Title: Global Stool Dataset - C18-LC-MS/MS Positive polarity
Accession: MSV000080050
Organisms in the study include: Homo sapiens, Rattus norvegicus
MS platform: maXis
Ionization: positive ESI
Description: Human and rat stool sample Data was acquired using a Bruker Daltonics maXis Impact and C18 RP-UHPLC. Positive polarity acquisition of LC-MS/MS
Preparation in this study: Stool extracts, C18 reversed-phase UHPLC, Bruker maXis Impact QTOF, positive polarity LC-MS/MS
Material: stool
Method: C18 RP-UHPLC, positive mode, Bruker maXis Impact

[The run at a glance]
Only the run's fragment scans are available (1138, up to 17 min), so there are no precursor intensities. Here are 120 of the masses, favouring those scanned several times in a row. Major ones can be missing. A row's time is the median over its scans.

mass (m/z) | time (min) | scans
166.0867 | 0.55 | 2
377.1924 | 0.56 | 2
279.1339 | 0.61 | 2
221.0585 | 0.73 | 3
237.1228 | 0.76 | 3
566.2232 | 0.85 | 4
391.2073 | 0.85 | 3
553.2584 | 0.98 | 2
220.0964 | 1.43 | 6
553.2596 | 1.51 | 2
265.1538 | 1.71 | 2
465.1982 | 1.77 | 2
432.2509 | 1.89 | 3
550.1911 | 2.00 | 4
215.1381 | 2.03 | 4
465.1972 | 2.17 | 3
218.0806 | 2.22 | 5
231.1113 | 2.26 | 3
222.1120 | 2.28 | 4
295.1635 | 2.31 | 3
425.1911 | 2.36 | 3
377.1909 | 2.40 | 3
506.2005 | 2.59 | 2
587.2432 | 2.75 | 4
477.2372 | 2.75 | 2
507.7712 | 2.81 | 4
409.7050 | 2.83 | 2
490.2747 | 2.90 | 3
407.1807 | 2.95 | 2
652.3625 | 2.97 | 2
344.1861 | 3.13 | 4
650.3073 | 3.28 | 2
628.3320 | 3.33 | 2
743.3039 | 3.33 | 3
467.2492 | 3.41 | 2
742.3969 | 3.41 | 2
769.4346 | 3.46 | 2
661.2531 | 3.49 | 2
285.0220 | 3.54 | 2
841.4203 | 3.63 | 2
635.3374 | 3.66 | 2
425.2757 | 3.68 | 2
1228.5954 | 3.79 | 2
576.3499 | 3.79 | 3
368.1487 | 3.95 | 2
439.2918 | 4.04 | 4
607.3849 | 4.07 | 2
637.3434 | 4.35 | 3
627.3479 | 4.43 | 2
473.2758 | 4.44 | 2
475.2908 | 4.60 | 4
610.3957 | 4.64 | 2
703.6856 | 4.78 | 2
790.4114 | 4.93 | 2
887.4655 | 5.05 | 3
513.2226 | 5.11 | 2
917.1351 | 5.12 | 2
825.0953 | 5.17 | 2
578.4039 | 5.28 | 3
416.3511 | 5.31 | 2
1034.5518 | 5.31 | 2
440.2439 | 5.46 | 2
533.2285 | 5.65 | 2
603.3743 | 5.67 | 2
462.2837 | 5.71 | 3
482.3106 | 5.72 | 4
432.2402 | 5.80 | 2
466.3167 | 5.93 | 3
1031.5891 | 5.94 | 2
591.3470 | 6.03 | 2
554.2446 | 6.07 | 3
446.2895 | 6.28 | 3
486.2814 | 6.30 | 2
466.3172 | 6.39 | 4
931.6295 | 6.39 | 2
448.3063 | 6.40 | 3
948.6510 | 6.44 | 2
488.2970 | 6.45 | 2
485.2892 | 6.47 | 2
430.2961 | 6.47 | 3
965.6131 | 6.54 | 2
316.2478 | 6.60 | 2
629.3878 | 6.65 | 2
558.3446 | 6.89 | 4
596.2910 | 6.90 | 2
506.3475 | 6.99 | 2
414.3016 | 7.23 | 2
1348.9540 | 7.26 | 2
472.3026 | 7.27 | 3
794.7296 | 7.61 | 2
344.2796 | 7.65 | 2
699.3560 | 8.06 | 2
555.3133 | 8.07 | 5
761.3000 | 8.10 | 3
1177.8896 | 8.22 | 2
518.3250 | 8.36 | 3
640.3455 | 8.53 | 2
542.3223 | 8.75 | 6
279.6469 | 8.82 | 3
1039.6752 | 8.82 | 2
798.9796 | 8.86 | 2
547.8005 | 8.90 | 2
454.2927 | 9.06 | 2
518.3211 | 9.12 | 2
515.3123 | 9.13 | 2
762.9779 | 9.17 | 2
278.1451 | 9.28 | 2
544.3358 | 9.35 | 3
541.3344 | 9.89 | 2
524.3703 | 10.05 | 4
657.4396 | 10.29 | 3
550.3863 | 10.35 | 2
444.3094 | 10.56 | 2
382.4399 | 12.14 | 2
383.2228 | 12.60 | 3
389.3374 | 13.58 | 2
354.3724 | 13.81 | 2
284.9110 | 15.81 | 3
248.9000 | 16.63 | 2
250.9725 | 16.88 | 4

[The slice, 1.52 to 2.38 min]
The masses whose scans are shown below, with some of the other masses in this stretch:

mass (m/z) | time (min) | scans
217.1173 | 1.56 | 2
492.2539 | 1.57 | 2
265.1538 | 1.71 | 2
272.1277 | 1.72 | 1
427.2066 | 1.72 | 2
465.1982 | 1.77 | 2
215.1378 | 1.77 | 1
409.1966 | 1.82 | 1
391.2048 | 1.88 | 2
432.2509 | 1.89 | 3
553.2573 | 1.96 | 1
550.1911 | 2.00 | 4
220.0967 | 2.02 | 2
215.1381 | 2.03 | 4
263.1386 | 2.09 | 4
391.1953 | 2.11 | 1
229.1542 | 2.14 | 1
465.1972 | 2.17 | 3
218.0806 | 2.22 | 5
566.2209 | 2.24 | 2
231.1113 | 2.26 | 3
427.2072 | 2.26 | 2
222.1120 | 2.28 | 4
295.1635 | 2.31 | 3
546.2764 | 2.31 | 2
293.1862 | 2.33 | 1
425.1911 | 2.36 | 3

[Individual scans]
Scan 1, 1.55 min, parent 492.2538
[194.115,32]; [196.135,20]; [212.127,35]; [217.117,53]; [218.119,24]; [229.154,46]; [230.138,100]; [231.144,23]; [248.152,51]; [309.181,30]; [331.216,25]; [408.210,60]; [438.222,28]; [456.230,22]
Neutral losses: 2 H2O to 456.230, 3 H2O to 438.222. No confident formula. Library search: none.

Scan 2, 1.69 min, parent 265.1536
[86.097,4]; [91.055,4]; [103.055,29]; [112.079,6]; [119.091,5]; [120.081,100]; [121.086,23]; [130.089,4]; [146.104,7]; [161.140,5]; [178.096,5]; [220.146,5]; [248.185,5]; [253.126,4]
Likely formula C14H20N2O3 ([M+H]+, ion C14H21N2O3+). Class: Carboxylic acids and derivatives.
Candidates for C14H20N2O3 [M+H]+, with the chance of each:
Phenylalanylvaline, CC(C)C(NC(=O)C(N)Cc1ccccc1)C(=O)O 0.15
something else 0.85

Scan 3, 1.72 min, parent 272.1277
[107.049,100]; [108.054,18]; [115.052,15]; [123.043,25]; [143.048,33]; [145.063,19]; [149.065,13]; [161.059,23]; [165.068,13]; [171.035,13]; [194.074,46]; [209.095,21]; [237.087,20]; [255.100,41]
Fragment formulas: 255.100 C16H15O3+, 209.095 C15H13O+, 161.059 C10H9O2+, 145.063 C10H9O+, 123.043 C7H7O2+, 107.049 C7H7O+. The ion is C16H18NO3+. Class: Isoquinolines and derivatives.

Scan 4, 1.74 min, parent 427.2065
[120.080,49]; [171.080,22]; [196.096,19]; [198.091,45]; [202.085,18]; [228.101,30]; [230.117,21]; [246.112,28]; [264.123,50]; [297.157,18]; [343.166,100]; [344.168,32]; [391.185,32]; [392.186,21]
Likely formula C20H30N2O8 ([M+H]+, ion C20H31N2O8+). Class: Carboxylic acids and derivatives.
Candidates for C20H30N2O8 [M+H]+, with the chance of each:
CC(C)C(NC(=O)C(Cc1ccccc1)NCC(=O)C(O)C(O)C(O)CO)C(=O)O (in silico) 0.13
something else 0.87

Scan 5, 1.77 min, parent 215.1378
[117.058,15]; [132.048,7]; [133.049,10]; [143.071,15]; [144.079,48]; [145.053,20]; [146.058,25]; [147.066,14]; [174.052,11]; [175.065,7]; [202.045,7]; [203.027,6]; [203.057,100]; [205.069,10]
Best ion formula, uncertain: C10H19N2O3+. A better scan would help confirm this. Some main peaks are unassigned, so the spectrum may be mixed.

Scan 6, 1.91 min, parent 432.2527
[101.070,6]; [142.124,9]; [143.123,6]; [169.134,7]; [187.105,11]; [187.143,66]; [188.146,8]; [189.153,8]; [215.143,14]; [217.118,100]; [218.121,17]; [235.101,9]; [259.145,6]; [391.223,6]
By mass alone: 169.134 C9H17N2O+, 101.070 C4H9N2O+. No confident formula. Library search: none.

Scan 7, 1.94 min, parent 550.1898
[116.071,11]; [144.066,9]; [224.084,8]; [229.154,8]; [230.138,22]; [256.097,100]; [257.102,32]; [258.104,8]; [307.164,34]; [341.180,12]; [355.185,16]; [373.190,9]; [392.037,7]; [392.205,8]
Best ion formula, uncertain: C26H32NO12+. A better scan would help confirm this.

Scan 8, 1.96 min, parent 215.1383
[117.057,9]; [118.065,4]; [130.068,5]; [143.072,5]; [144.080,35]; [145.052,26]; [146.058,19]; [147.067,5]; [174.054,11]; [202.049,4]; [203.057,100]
Best ion formula, uncertain: C10H19N2O3+. A better scan would help confirm this. Some main peaks are unassigned, so the spectrum may be mixed.

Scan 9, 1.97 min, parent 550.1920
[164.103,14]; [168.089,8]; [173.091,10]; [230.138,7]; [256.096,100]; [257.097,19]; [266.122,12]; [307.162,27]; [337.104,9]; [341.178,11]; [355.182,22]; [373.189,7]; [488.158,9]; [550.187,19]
Best ion formula, uncertain: C26H32NO12+. A better scan would help confirm this.

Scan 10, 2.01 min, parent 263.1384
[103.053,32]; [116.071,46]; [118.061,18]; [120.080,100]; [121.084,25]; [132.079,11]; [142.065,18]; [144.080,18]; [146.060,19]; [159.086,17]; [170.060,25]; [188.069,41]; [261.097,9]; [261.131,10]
Best ion formula, uncertain: C14H19N2O3+. Class: Carboxylic acids and derivatives.

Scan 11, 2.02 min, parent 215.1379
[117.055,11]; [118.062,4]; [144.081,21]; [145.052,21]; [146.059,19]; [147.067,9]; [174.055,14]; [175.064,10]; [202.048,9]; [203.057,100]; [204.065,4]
Best ion formula, uncertain: C10H19N2O3+. A better scan would help confirm this. Some main peaks are unassigned, so the spectrum may be mixed.

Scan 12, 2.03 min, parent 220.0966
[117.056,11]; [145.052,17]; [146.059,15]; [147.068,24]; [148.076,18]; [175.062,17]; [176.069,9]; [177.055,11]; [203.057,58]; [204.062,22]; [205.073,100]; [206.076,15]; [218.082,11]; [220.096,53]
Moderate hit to Cotarninium, COc1c2c(cc3c1OCO3)CC[N+](C)=C2; C12H14NO3 as [M]+. The formula is firmer than the structure. Compound class: Dihydroisoquinolines.

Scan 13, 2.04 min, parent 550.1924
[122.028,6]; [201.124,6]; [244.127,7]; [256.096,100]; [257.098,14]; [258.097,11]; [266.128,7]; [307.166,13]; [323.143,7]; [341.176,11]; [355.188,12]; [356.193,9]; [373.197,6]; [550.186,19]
Peaks explained: 355.188 C22H27O4+, 323.143 C24H19O+, 258.097 C11H16NO6+, 256.096 C15H14NO3+. Best ion formula, uncertain: C26H32NO12+.

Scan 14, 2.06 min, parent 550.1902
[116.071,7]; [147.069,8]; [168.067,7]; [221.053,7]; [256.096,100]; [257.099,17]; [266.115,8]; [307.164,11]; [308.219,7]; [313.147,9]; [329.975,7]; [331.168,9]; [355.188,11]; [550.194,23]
Best ion formula, uncertain: C26H32NO12+. A better scan would help confirm this.

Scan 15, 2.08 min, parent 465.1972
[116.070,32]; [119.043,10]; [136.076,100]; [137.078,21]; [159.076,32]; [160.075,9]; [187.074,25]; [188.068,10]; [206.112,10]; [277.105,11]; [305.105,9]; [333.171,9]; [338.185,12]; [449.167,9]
By mass alone: 116.070 C5H10NO2+. Candidate ion formulas, none certain: C21H29N4O8+, score 0.09. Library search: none.

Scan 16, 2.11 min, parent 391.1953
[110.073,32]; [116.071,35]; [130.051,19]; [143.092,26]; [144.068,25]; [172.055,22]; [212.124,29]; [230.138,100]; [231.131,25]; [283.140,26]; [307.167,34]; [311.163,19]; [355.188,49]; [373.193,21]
By mass alone: 143.092 C5H11N4O+, 116.071 C5H10NO2+. No confident formula. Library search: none.

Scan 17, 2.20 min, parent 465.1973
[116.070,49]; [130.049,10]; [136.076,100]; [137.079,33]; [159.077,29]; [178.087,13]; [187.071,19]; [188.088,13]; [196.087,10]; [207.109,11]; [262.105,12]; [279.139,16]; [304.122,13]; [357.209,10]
Tentatively hydrocotarnine, COc1c2c(cc3c1OCO3)CCN(C)C2 (C12H15NO3, [2M+Na]+). Another ion of the same compound would help confirm this.

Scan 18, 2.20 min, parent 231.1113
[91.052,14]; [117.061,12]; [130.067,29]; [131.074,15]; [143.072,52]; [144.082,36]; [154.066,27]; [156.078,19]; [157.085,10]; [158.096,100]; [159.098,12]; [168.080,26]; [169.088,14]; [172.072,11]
Neutral losses: C2H5NO2 to 156.078. [M+H]+ of C13H14N2O2, probably Tetrahydroharman-3-carboxylic acid, CC1NC(C(=O)O)Cc2c1[nH]c1ccccc21. Class: Harmala alkaloids. A better scan would help confirm this.
Candidates for C13H14N2O2 [M+H]+, with the chance of each:
Tetrahydroharman-3-carboxylic acid, CC1NC(C(=O)O)Cc2c1[nH]c1ccccc21 0.80
something else 0.20

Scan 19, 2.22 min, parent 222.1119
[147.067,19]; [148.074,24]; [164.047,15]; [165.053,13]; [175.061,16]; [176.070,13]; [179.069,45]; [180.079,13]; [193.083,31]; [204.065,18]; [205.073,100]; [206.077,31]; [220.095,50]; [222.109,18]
Neutral losses: C2H6O to 176.070. The ion is C12H16NO3+.

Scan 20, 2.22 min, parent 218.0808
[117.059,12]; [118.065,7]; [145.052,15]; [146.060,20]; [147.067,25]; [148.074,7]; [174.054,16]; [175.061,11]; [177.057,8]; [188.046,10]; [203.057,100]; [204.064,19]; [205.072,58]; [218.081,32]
Peaks explained: 204.064 C11H10NO3+, 174.054 C10H8NO2+, 148.074 C9H10NO+, 146.060 C9H8NO+. The ion is C12H12NO3+.

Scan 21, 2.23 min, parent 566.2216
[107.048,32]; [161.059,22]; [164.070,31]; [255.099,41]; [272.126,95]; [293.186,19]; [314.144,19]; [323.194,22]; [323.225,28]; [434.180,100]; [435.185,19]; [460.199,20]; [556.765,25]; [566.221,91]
Neutral losses: C5H8O4 to 434.180. Best ion formula, uncertain: C27H36NO12+.

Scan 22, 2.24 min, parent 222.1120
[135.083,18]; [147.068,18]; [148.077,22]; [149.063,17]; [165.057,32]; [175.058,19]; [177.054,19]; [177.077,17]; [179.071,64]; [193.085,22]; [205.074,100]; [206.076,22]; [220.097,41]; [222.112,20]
Neutral losses: C2H7N to 177.054. The ion is C12H16NO3+.

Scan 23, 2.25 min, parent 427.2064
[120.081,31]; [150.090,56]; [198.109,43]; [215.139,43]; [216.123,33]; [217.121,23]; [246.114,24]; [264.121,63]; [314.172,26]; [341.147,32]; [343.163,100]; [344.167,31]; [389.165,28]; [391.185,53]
Neutral losses: 2 H2O to 391.185. Likely formula C20H30N2O8 ([M+H]+, ion C20H31N2O8+). A better scan would help confirm this.

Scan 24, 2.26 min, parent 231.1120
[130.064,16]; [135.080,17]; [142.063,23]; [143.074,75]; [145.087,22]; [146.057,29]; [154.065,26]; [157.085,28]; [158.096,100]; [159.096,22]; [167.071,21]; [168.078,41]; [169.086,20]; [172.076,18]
The ion is C13H15N2O2+. A better scan would help confirm this. Some main peaks are unassigned, so the spectrum may be mixed.

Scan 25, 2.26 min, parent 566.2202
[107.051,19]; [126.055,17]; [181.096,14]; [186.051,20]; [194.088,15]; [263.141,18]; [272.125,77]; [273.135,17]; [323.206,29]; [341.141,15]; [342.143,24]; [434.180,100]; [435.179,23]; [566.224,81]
Neutral losses: C5H8O4 to 434.180. Best ion formula, uncertain: C25H37NNaO12+.

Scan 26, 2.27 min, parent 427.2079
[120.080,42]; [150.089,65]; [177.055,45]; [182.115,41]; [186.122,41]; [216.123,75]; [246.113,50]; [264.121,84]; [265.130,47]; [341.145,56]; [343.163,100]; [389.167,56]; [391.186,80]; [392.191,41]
Neutral losses: 2 H2O to 391.186. Likely formula C20H30N2O8 ([M+H]+, ion C20H31N2O8+).
Candidates for C20H30N2O8 [M+H]+, with the chance of each:
CC(C)C(NC(=O)C(Cc1ccccc1)NCC(=O)C(O)C(O)C(O)CO)C(=O)O (in silico) 0.11
something else 0.89

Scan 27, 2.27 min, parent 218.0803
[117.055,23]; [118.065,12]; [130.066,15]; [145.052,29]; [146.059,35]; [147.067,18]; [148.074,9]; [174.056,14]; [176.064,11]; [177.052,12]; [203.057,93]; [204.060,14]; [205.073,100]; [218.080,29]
Peaks explained: 146.059 C9H8NO+, 130.066 C9H8N+, 118.065 C8H8N+. The ion is C12H12NO3+.

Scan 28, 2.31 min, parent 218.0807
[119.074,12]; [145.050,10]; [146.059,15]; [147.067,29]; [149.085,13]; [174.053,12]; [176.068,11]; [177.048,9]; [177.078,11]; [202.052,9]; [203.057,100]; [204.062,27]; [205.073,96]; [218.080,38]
Best ion formula, uncertain: C12H12NO3+. Possibly formed in the source.

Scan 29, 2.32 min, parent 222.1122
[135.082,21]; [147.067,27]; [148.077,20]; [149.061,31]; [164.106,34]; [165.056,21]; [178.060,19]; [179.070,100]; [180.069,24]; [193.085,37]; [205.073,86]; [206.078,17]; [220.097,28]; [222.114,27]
Fragment formulas: 193.085 C11H13O3+, 179.070 C10H11O3+, 164.106 C10H14NO+. [M+H]+ of C12H15NO3, probably hydrocotarnine, COc1c2c(cc3c1OCO3)CCN(C)C2.

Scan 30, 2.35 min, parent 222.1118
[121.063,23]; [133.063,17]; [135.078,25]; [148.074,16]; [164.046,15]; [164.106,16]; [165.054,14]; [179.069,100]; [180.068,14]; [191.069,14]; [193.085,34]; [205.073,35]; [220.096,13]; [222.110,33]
Peaks explained: 193.085 C11H13O3+, 179.069 C10H11O3+, 164.106 C10H14NO+. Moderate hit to hydrocotarnine, O1COc2c1cc1c(c2OC)CN(C)CC1; C12H15NO3 as [M+H]+. The formula is firmer than the structure. Class: Organoheterocyclic compounds > Tetrahydroisoquinolines.

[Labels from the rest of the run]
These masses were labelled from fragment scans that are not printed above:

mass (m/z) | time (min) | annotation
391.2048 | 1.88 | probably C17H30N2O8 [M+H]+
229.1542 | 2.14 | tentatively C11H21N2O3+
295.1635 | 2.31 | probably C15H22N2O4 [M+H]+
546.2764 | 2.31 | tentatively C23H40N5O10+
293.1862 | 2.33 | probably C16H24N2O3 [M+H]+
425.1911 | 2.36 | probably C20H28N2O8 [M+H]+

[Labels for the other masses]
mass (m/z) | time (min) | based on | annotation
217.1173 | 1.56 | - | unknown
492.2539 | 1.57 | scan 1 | unknown
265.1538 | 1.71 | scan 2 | probably C14H20N2O3 [M+H]+
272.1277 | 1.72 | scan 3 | C16H18NO3+
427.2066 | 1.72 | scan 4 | probably C20H30N2O8 [M+H]+
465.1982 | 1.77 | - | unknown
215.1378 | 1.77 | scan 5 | tentatively C10H19N2O3+ (the spectrum may be mixed)
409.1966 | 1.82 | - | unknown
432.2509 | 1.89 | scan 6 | unknown
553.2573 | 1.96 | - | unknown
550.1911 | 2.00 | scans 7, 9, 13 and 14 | tentatively C26H32NO12+
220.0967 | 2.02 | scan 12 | tentatively Cotarninium or an isomer, C12H14NO3 [M]+
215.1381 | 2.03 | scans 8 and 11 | tentatively C10H19N2O3+ (the spectrum may be mixed)
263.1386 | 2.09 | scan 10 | tentatively C14H19N2O3+
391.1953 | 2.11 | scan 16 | unknown
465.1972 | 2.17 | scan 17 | tentatively hydrocotarnine, C12H15NO3 [2M+Na]+
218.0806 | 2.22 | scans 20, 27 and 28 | C12H12NO3+
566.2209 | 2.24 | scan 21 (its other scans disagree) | tentatively C27H36NO12+
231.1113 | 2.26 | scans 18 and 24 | likely Tetrahydroharman-3-carboxylic acid, C13H14N2O2 [M+H]+
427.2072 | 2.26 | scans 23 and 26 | probably C20H30N2O8 [M+H]+
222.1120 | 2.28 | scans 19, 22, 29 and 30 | likely hydrocotarnine, C12H15NO3 [M+H]+